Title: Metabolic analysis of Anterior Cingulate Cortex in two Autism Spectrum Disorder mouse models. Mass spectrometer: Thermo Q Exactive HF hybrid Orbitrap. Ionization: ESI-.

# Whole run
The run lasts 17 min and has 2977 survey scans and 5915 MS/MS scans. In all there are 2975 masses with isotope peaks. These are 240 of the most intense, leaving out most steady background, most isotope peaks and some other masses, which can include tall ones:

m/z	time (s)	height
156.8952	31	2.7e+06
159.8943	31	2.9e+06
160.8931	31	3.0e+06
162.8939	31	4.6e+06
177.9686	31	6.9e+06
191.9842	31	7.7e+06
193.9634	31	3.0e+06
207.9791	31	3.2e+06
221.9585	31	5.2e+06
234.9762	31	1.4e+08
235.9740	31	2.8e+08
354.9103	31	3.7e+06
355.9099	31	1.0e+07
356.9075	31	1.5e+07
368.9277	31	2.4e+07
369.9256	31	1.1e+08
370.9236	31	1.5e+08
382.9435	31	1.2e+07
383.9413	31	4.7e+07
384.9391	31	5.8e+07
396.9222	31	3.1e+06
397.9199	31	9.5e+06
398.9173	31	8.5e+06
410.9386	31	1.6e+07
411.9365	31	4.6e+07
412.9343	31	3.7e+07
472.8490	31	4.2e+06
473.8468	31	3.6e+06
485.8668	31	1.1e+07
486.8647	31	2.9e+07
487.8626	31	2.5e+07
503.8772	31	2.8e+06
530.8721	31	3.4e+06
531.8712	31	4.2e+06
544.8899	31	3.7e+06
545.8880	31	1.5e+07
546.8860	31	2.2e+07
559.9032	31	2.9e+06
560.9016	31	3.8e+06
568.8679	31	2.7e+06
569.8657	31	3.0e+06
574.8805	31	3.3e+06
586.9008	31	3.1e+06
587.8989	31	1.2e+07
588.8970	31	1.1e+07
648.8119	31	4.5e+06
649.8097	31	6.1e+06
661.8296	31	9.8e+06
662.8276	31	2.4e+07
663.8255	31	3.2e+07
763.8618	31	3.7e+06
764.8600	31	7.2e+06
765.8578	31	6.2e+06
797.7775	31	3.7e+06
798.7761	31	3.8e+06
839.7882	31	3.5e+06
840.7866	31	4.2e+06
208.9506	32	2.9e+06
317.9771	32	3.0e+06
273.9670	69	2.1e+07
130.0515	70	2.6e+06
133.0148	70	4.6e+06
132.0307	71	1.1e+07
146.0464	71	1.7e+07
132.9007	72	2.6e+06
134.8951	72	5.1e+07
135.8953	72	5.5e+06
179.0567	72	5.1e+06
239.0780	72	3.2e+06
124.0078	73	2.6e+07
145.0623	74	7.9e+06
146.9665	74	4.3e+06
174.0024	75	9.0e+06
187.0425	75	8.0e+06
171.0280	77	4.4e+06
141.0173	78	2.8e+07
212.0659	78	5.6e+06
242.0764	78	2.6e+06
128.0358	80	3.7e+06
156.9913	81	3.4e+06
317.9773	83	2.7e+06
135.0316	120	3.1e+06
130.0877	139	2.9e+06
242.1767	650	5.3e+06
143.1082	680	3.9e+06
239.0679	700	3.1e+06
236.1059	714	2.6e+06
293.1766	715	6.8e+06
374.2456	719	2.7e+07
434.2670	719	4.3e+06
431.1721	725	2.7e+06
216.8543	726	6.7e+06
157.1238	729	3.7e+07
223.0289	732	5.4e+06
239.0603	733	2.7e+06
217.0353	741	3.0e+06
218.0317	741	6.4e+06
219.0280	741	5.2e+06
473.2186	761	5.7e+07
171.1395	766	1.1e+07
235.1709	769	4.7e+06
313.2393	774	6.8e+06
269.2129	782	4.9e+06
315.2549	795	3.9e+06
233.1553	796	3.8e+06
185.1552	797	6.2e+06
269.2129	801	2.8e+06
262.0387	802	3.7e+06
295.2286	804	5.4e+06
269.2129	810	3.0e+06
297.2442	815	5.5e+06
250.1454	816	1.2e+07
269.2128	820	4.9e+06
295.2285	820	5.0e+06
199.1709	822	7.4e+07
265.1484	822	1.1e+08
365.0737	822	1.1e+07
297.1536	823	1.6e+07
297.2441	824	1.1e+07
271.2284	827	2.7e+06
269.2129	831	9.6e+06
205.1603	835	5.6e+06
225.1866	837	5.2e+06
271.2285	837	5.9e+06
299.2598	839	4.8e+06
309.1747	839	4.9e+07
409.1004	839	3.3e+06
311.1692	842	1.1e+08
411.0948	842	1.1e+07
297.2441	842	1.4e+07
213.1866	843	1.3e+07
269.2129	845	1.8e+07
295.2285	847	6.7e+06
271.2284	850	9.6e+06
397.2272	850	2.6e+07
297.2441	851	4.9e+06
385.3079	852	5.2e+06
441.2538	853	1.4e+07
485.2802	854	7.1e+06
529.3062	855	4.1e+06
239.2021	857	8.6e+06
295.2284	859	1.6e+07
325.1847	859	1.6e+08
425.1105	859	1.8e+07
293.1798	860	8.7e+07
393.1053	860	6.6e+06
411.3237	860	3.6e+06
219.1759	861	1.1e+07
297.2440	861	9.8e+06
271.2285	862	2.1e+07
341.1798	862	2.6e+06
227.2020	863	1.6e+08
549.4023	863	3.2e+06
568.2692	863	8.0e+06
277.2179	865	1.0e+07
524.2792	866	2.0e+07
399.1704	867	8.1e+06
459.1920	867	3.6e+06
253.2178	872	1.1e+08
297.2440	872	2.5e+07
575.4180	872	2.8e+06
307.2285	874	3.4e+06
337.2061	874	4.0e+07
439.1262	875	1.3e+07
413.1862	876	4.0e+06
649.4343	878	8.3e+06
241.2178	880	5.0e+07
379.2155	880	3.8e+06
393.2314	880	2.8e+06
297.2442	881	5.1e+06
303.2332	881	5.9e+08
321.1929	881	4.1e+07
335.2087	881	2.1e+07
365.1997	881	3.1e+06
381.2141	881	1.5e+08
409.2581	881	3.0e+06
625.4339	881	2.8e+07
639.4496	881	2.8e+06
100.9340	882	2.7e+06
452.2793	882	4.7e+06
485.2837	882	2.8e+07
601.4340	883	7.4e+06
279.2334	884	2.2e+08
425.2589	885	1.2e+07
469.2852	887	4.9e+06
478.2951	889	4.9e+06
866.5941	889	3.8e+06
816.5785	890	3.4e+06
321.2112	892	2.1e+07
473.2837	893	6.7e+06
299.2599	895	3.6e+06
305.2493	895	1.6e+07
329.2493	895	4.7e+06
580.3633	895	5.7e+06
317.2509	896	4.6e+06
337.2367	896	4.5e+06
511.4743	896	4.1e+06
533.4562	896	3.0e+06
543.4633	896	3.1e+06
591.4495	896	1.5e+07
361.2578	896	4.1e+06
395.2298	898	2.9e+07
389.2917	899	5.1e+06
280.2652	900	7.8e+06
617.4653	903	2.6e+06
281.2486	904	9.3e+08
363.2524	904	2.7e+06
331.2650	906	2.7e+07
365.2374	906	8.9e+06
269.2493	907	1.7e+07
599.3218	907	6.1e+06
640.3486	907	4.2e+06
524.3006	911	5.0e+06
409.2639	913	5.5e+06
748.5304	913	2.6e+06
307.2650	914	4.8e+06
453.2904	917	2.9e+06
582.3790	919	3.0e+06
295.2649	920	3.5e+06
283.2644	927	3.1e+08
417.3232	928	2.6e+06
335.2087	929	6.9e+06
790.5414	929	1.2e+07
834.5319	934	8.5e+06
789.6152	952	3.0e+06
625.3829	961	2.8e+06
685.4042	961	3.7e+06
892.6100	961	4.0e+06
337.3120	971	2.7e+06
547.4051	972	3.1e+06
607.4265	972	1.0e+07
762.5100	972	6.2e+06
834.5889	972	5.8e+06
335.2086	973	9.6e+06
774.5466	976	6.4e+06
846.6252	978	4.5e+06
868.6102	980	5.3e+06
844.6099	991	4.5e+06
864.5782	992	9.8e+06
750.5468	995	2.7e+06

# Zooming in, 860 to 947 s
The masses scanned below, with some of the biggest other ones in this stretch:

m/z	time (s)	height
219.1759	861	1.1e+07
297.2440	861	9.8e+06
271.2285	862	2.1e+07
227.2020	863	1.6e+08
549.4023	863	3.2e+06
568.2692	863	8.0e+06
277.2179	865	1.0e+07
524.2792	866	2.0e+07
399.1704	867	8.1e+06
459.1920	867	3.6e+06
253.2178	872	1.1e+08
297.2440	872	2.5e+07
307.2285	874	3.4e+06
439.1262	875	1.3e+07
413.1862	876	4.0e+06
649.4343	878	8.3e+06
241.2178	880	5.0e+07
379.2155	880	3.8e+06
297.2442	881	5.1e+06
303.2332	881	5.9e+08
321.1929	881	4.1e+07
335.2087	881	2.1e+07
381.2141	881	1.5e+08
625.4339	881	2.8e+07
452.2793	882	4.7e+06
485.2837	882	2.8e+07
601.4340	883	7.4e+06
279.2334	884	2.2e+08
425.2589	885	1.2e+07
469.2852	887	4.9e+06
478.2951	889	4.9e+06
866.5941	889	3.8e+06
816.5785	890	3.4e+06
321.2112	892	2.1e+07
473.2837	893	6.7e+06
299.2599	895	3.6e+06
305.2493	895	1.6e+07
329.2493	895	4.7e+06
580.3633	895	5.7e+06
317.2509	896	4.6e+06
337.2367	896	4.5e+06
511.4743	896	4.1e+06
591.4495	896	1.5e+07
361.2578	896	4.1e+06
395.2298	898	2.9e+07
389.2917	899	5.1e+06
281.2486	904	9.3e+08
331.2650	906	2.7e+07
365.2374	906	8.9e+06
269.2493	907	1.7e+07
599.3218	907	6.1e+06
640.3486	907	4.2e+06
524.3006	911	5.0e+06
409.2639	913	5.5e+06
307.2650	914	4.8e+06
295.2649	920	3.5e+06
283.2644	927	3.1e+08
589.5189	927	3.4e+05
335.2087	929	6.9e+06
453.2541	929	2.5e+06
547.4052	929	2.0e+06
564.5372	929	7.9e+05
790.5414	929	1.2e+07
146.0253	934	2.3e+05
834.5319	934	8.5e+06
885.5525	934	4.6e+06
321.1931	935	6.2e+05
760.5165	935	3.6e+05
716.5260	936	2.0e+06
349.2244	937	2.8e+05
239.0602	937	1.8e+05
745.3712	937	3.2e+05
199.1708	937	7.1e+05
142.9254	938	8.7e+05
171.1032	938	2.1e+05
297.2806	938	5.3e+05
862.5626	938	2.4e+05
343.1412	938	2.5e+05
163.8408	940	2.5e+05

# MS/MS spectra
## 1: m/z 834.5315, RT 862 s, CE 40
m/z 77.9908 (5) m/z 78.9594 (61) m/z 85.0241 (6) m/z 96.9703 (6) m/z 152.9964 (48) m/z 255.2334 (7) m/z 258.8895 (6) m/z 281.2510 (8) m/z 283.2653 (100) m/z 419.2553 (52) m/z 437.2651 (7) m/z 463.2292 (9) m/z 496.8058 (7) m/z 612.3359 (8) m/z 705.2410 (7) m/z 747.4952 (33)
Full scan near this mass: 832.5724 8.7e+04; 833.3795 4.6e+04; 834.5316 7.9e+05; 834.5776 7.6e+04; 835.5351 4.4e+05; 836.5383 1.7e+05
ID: Ion C46H77NO10P-, likely [M-H]- of C46H78NO10P; structure open. Estimated probability 0.98. Class: Glycerophospholipids.
Assigned peaks:
  m/z 283.2653 C18H35O2-
  m/z 255.2334 C16H31O2-
  m/z 152.9964 C3H6O5P-
  m/z 96.9703 H2O4P-
  m/z 78.9594 O3P-

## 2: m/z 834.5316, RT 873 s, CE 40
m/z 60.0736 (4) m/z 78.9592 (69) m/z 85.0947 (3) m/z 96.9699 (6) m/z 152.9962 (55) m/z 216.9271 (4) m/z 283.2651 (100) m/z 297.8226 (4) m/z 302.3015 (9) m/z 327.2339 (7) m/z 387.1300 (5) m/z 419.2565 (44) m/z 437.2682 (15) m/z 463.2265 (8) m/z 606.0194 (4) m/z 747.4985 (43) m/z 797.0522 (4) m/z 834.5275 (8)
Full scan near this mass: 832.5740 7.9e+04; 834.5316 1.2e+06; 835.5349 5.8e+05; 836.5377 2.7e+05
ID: Fragments are those of a phosphatidylserine. Mass fits PS 18:0_22:6, C46H78NO10P, as [M-H]-.
Assigned peaks:
  m/z 834.5275 precursor
  m/z 747.4985 C43H72O8P- (C3H5NO2 lost)
  m/z 463.2265 C25H36O6P-
  m/z 437.2682 C21H42O7P-
  m/z 327.2339 C22H31O2-
  m/z 283.2651 C18H35O2-
  m/z 152.9962 C3H6O5P-
  m/z 96.9699 H2O4P-
  m/z 78.9592 O3P-

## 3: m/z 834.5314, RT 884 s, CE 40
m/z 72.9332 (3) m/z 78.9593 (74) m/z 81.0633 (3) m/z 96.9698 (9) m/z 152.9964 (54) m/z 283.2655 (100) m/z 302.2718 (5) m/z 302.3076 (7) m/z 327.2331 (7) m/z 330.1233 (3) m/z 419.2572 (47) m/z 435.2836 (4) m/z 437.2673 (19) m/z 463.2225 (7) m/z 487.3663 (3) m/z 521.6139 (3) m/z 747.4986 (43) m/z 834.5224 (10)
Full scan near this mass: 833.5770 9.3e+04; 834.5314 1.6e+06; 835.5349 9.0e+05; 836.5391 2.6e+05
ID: phosphatidylserine; PS 18:0_22:6; C46H78NO10P; [M-H]-. Chain lengths come from the fragments; sn-positions and double-bond positions are open.
Assigned peaks:
  m/z 834.5224 precursor
  m/z 747.4986 C43H72O8P- (C3H5NO2 lost)
  m/z 437.2673 C21H42O7P-
  m/z 419.2572 C21H40O6P-
  m/z 327.2331 C22H31O2-
  m/z 302.3076 C18H40NO2-
  m/z 302.2718 C17H36NO3-
  m/z 283.2655 C18H35O2-
  m/z 152.9964 C3H6O5P-
  m/z 96.9698 H2O4P-
  m/z 78.9593 O3P-

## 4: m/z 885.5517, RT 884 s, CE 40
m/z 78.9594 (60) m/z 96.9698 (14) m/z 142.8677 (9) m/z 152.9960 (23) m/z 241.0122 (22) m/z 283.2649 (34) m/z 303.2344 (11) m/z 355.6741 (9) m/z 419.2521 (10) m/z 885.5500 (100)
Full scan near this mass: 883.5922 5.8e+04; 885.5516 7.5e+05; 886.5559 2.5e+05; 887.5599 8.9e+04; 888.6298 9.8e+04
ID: phosphatidylinositol; PI 18:0_20:4; C47H83O13P; [M-H]-. Chain lengths come from the fragments; sn-positions and double-bond positions are open.
Assigned peaks:
  m/z 885.5500 precursor
  m/z 303.2344 C20H31O2-
  m/z 283.2649 C18H35O2-
  m/z 241.0122 C6H10O8P-
  m/z 152.9960 C3H6O5P-
  m/z 96.9698 H2O4P-
  m/z 78.9594 O3P-

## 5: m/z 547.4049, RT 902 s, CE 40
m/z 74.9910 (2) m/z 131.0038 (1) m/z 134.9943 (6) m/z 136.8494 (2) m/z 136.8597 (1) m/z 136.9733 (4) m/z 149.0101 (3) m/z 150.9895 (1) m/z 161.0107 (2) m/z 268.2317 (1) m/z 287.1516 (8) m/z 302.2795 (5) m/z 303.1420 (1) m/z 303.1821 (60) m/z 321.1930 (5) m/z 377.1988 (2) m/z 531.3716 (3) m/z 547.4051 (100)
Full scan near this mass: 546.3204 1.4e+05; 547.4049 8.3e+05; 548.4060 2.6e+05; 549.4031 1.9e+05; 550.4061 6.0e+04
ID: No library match. Ranked ion formulas (unconfirmed): C30H59O6S- 0.19.

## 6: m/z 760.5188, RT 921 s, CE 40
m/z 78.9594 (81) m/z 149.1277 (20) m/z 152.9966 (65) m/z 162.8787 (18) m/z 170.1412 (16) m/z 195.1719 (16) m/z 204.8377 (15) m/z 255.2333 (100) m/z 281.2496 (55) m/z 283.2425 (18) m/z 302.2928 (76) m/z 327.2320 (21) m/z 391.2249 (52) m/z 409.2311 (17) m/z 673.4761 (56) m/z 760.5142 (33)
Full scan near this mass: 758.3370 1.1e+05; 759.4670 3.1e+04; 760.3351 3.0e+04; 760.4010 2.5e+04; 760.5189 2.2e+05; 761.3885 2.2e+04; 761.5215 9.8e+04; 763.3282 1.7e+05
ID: Ion C40H75NO10P-, likely [M-H]- of C40H76NO10P; structure open. Estimated probability 0.97. Class: Glycerophospholipids.
Assigned peaks:
  m/z 760.5142 precursor
  m/z 327.2320 C15H36O5P-
  m/z 281.2496 C18H33O2-
  m/z 255.2333 C16H31O2-
  m/z 152.9966 C3H6O5P-
  m/z 78.9594 O3P-

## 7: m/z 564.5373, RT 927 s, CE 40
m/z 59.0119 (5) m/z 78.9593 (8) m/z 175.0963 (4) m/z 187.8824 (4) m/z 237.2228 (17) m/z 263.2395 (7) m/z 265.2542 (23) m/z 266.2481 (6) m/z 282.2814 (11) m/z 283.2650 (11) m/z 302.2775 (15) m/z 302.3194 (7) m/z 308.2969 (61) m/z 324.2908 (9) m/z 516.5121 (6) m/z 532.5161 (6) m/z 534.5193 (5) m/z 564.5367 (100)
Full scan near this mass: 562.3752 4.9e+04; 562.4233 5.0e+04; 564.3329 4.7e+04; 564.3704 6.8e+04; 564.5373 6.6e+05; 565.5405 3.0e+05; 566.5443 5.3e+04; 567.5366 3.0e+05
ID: A weak lead: Cer 36:1;O2, C36H71NO3, [M-H]-. Estimated probability 0.66.
Assigned peaks:
  m/z 564.5367 precursor
  m/z 324.2908 C20H38NO2-
  m/z 308.2969 C20H38NO-
  m/z 283.2650 C18H35O2-
  m/z 282.2814 C18H36NO-
  m/z 265.2542 C18H33O-
  m/z 263.2395 C18H31O-
  m/z 237.2228 C16H29O-

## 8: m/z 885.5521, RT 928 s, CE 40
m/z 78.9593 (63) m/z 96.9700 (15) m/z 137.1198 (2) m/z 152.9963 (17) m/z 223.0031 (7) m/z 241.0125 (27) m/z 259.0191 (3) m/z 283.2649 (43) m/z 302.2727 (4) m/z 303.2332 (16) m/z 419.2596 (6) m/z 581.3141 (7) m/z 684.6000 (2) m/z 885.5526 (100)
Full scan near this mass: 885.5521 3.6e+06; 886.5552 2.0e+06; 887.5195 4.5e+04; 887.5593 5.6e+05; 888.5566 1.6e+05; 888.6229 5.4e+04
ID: Level 3: PI 18:0_20:4 | C47H83O13P | [M-H]-. Chain lengths come from the fragments; sn-positions and double-bond positions are open.
Assigned peaks:
  m/z 885.5526 precursor
  m/z 419.2596 C28H35O3-
  m/z 303.2332 C20H31O2-
  m/z 283.2649 C18H35O2-
  m/z 241.0125 C6H10O8P-
  m/z 152.9963 C3H6O5P-
  m/z 96.9700 H2O4P-
  m/z 78.9593 O3P-

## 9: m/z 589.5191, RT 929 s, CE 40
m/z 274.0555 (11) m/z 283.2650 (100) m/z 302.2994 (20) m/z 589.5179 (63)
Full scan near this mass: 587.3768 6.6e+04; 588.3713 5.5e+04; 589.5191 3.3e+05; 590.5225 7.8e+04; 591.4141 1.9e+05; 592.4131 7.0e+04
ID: Ion formula probably C36H70NaO4-. Another ion of the same compound would help confirm this. Estimated probability 0.90.
Assigned peaks:
  m/z 589.5179 precursor
  m/z 302.2994 C22H38-•
  m/z 283.2650 C18H35O2-

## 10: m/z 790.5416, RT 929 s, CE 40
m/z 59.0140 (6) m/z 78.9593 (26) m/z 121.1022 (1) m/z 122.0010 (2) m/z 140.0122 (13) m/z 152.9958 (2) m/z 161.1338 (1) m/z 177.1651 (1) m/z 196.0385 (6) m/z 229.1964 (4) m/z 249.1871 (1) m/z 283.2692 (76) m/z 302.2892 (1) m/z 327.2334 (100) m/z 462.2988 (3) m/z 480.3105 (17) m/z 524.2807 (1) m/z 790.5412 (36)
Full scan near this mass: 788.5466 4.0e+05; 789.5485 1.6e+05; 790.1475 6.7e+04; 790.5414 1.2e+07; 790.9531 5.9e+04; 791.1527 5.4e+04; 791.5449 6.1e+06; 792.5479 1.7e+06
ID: Ion C45H77NO8P-, likely [M-H]- of C45H78NO8P; structure open. Estimated probability 1.00. Class: Glycerophospholipids.
Assigned peaks:
  m/z 790.5412 precursor
  m/z 480.3105 C23H47NO7P-
  m/z 327.2334 C22H31O2-
  m/z 229.1964 C17H25-
  m/z 196.0385 C5H11NO5P-
  m/z 140.0122 C2H7NO4P-
  m/z 78.9593 O3P-
  m/z 59.0140 C2H3O2-

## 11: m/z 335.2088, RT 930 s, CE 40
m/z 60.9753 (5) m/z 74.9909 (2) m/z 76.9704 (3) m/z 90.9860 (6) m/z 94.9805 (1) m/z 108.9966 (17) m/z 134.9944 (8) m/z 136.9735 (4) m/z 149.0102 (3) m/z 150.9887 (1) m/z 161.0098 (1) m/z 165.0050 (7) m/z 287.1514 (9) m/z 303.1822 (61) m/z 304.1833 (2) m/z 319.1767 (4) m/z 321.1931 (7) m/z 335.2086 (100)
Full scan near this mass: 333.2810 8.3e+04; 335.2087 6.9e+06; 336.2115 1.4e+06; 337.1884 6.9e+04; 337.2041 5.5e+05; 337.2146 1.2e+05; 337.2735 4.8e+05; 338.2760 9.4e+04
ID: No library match. Ranked ion formulas (unconfirmed): C16H31O7- 0.84. Under C16H31O7-: fragment formulas: 321.1931 C15H29O7-, 319.1767 C15H27O7-, 303.1822 C15H27O6-, 287.1514 C14H23O6-, 165.0050 C4H5O7-, 149.0102 C4H5O6-, 134.9944 C3H3O6-. Precursor loses CH4O to 303.1822.

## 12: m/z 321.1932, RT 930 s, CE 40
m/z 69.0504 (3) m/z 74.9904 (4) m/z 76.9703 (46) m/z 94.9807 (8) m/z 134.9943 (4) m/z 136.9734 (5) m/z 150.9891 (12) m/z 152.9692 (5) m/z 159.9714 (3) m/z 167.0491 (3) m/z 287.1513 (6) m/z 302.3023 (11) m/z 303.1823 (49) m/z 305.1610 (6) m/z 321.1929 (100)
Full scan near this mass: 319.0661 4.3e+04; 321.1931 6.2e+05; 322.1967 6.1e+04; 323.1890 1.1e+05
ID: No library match. Ranked ion formulas (unconfirmed): C16H33O2S2- 0.08. Precursor loses H2O to 303.1823.

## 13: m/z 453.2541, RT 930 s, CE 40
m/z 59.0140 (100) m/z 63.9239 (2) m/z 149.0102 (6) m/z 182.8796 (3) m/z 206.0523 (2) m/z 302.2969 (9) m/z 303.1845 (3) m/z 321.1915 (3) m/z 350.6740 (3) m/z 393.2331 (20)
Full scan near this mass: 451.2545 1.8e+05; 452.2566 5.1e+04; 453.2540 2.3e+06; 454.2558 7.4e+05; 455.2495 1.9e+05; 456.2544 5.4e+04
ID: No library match. No formula scored well. Precursor loses C2H4O2 to 393.2331.

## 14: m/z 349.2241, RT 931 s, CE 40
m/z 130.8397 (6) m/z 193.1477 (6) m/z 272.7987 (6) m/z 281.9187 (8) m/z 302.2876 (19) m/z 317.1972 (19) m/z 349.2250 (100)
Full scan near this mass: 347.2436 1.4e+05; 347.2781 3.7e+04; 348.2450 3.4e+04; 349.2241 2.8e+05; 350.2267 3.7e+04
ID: Ion formula probably C17H33O7-. This scan alone may not settle the call.

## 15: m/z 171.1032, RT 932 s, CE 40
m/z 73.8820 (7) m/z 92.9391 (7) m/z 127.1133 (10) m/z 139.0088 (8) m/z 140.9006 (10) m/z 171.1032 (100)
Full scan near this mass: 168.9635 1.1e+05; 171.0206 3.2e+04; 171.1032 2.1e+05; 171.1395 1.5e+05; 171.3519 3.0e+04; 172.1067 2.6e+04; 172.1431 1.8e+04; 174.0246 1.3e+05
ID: Ion formula C9H15O3-; adduct and structure open. The spectrum may be mixed.

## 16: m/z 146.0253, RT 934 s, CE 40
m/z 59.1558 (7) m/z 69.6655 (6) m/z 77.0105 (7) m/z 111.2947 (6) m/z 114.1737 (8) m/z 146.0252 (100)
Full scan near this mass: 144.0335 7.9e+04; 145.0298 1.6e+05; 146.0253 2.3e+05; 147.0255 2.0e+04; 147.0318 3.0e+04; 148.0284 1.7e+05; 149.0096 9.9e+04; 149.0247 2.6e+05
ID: Ion formula probably C8H4NO2-. This scan alone may not settle the call.

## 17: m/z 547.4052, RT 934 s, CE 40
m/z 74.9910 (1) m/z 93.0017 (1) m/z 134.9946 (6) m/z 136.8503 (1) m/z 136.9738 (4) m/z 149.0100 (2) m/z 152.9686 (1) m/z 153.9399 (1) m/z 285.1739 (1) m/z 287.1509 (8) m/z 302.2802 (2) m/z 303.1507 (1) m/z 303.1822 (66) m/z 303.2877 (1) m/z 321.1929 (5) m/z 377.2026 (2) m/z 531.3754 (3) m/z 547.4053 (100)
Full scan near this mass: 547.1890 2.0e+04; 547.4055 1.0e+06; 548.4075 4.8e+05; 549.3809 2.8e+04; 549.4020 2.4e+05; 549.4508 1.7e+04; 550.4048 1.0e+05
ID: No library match. Ranked ion formulas (unconfirmed): C30H59O6S- 0.43.

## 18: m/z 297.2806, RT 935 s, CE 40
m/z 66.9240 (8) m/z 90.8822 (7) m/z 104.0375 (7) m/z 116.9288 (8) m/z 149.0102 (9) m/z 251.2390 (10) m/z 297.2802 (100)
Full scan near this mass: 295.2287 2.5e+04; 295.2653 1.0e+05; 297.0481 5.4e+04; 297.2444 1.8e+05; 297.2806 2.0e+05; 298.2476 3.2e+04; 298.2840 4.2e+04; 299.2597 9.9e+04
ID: Ion formula probably C19H37O2-. The spectrum may be mixed.

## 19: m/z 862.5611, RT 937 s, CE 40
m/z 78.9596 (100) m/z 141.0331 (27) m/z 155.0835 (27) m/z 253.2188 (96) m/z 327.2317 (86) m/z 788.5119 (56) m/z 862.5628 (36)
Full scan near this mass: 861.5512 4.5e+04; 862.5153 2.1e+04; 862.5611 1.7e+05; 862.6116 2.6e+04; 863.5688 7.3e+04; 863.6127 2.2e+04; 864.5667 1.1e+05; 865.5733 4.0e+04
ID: Ion C48H81NO10P-, likely [M+CH3COO]- of C46H78NO8P; structure open. Estimated probability 0.81. Class: Glycerophospholipids.
Assigned peaks:
  m/z 862.5628 precursor
  m/z 327.2317 C15H36O5P-
  m/z 253.2188 C16H29O2-
  m/z 141.0331 C3H10O4P-
  m/z 78.9596 O3P-

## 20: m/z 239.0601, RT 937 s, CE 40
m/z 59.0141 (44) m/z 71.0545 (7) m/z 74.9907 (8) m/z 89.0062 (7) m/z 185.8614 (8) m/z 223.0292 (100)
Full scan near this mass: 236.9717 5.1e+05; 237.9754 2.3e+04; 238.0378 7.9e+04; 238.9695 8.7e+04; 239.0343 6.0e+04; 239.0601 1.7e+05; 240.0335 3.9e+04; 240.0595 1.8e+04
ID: Ion formula probably C8H15O6S-. Estimated probability 0.66.
Assigned peaks:
  m/z 223.0292 C7H11O6S- (CH4 lost)
  m/z 89.0062 C3H5OS- (C5H10O5 lost)
  m/z 74.9907 C2H3OS- (C6H12O5 lost)
  m/z 59.0141 C2H3O2- (C6H12O4S lost)

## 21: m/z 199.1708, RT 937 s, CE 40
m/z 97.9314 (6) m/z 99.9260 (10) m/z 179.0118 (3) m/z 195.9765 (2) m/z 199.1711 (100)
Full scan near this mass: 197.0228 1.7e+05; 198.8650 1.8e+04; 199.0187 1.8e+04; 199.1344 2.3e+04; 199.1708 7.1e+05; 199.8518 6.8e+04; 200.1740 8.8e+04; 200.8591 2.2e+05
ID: Ion formula probably C12H23O2-. This scan alone may not settle the call.

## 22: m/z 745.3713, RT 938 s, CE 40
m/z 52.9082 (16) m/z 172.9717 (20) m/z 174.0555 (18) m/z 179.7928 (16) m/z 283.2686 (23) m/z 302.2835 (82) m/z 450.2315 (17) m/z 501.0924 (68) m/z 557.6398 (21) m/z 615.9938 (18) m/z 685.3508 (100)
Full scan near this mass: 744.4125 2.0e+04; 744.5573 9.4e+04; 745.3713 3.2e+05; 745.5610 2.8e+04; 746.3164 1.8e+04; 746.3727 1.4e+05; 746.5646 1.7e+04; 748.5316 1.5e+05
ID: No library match. No formula scored well. Precursor loses C2H4O2 to 685.3508.

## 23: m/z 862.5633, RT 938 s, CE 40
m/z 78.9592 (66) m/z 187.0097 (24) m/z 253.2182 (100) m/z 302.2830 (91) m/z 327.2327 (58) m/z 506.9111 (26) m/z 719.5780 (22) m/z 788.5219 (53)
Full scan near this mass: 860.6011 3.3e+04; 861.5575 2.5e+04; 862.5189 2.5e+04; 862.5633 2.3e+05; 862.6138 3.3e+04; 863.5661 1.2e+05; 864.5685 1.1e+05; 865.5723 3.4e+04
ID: phosphatidylcholine; PC 16:1_22:6; C46H78NO8P; [M+CH3COO]-. Double-bond positions are not determined.
Assigned peaks:
  m/z 253.2182 C16H29O2-
  m/z 78.9592 O3P-

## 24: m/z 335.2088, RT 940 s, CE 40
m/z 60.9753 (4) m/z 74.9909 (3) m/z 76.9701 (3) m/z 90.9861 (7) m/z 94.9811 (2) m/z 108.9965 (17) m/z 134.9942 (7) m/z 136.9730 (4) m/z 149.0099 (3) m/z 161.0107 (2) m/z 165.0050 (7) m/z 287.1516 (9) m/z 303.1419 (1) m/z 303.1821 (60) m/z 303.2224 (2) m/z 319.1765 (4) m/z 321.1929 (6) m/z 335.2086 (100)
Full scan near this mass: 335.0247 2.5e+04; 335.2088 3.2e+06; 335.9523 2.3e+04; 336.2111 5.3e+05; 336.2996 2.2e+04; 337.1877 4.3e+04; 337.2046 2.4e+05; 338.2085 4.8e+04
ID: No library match. Ranked ion formulas (unconfirmed): C16H31O7- 0.86. If right, neutral C16H32O7, [M-H]-. Under C16H31O7-: assigned product ions: 321.1929 C15H29O7-, 319.1765 C15H27O7-, 303.1821 C15H27O6-, 287.1516 C14H23O6-, 165.0050 C4H5O7-, 149.0099 C4H5O6-, 134.9942 C3H3O6-. Precursor loses CH4O to 303.1821.

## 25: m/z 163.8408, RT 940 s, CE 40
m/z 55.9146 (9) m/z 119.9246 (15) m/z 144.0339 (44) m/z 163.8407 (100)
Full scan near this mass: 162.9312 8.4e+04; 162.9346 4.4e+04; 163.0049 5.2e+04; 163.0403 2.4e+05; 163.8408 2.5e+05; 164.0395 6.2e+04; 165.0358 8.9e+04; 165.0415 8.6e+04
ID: Likely inorganic or metal-containing ion. This scan alone may not settle the call. Estimated probability 0.78.

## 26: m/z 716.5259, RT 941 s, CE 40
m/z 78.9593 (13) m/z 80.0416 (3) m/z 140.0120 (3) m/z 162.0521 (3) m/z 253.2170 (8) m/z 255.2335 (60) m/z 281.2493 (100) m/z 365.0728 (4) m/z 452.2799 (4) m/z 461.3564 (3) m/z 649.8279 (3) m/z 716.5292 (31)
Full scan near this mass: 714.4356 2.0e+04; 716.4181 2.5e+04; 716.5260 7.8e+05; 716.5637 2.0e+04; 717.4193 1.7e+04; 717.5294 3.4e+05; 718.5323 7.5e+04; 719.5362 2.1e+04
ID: Level 3: PE 16:0_18:1 | C39H76NO8P | [M-H]-.
Assigned peaks:
  m/z 716.5292 precursor
  m/z 452.2799 C21H43NO7P-
  m/z 281.2493 C18H33O2-
  m/z 255.2335 C16H31O2-
  m/z 253.2170 C16H29O2-
  m/z 78.9593 O3P-

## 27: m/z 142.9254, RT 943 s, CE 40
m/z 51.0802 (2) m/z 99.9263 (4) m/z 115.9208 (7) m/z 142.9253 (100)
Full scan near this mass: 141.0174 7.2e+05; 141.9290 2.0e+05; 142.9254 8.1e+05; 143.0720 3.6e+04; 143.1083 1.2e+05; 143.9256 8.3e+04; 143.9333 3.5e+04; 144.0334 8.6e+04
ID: Ion formula probably C3BrN2-. This scan alone may not settle the call.

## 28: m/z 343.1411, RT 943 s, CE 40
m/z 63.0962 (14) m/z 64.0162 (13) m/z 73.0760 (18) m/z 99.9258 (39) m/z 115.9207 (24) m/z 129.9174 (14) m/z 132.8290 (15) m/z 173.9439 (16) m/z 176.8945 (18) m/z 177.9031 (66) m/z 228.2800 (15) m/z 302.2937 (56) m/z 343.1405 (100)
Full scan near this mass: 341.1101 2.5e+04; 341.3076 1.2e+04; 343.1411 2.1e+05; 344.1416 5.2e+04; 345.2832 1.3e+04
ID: Likely metal adduct ion. This scan alone may not settle the call. Estimated probability 0.75.

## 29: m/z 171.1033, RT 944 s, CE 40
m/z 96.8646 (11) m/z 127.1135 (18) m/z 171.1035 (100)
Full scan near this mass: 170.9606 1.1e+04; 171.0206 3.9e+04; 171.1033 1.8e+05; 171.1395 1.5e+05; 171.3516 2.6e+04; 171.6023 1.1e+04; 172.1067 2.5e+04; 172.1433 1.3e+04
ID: Ion formula C9H15O3-; adduct and structure open. This scan alone may not settle the call. Estimated probability 0.96. The spectrum may be mixed.
Assigned peaks:
  m/z 171.1035 precursor
  m/z 127.1135 C8H15O- (CO2 lost)

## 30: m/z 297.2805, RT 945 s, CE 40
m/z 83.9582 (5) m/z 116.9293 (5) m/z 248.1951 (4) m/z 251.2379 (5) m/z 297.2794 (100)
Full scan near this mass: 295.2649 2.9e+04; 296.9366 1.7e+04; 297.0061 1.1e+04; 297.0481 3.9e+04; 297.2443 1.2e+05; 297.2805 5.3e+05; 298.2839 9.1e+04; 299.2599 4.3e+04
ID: Ion formula probably C19H37O2-.

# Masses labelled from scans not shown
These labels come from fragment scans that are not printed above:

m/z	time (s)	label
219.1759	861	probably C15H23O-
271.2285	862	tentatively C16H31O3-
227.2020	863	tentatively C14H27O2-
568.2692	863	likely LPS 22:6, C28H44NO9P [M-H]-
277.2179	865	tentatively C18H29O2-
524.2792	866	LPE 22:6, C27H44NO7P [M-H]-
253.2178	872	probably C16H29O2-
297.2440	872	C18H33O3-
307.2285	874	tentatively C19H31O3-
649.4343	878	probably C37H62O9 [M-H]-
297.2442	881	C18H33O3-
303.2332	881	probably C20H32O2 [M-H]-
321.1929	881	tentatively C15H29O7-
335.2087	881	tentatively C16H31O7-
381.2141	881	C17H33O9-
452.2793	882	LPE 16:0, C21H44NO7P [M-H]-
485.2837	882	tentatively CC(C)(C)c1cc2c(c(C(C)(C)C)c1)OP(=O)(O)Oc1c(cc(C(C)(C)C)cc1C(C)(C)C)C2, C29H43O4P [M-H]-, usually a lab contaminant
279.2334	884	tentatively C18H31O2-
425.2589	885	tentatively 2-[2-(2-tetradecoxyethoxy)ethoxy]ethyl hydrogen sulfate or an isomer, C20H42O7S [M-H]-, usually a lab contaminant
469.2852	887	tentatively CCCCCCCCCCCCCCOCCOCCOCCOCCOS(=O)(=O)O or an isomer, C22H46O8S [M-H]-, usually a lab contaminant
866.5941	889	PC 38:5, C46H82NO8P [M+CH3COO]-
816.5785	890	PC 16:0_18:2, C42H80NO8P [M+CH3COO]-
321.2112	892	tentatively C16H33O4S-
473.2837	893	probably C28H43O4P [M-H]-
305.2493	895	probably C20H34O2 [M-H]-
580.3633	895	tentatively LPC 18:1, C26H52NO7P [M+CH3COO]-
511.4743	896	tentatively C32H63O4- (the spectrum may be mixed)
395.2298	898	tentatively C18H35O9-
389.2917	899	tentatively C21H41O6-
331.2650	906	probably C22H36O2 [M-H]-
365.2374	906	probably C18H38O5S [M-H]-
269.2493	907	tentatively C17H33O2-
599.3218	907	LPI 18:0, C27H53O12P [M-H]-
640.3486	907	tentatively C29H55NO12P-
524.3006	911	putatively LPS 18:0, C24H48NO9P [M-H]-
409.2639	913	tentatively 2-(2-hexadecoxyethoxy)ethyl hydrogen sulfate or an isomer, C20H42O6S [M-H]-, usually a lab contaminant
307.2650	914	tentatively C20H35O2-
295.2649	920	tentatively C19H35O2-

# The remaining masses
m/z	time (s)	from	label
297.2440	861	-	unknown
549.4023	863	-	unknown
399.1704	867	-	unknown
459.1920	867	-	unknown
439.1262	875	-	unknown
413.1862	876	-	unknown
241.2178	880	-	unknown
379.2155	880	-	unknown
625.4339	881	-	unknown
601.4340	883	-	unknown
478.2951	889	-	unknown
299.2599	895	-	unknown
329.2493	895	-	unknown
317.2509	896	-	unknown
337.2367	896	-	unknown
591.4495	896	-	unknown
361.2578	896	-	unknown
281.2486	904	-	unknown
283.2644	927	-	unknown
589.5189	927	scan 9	tentatively C36H70NaO4-
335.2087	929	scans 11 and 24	unknown
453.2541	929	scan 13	unknown
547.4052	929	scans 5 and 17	unknown
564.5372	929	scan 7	tentatively Cer 36:1;O2, C36H71NO3 [M-H]-
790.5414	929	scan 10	probably C45H78NO8P [M-H]-
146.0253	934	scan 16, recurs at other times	tentatively C8H4NO2- (perhaps background, or a peak's tail)
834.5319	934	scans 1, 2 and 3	PS 18:0_22:6, C46H78NO10P [M-H]-
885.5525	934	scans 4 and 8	PI 18:0_20:4, C47H83O13P [M-H]-
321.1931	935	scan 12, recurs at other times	unknown (perhaps background, or a peak's tail)
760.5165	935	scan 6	probably C40H76NO10P [M-H]-
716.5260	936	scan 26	PE 16:0_18:1, C39H76NO8P [M-H]-
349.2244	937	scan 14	tentatively C17H33O7-
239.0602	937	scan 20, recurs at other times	tentatively C8H15O6S- (perhaps background, or a peak's tail)
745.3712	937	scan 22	unknown
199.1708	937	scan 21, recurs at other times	tentatively C12H23O2- (perhaps background, or a peak's tail)
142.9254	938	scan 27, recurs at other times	tentatively C3BrN2- (perhaps background, or a peak's tail)
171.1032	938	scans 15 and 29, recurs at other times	probably C9H15O3- (the spectrum may be mixed) (perhaps background, or a peak's tail)
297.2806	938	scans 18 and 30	tentatively C19H37O2- (the spectrum may be mixed)
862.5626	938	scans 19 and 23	PC 16:1_22:6, C46H78NO8P [M+CH3COO]-
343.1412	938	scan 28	probably a metal adduct ion
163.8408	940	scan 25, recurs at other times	probably an inorganic or metal-containing ion (perhaps background, or a peak's tail)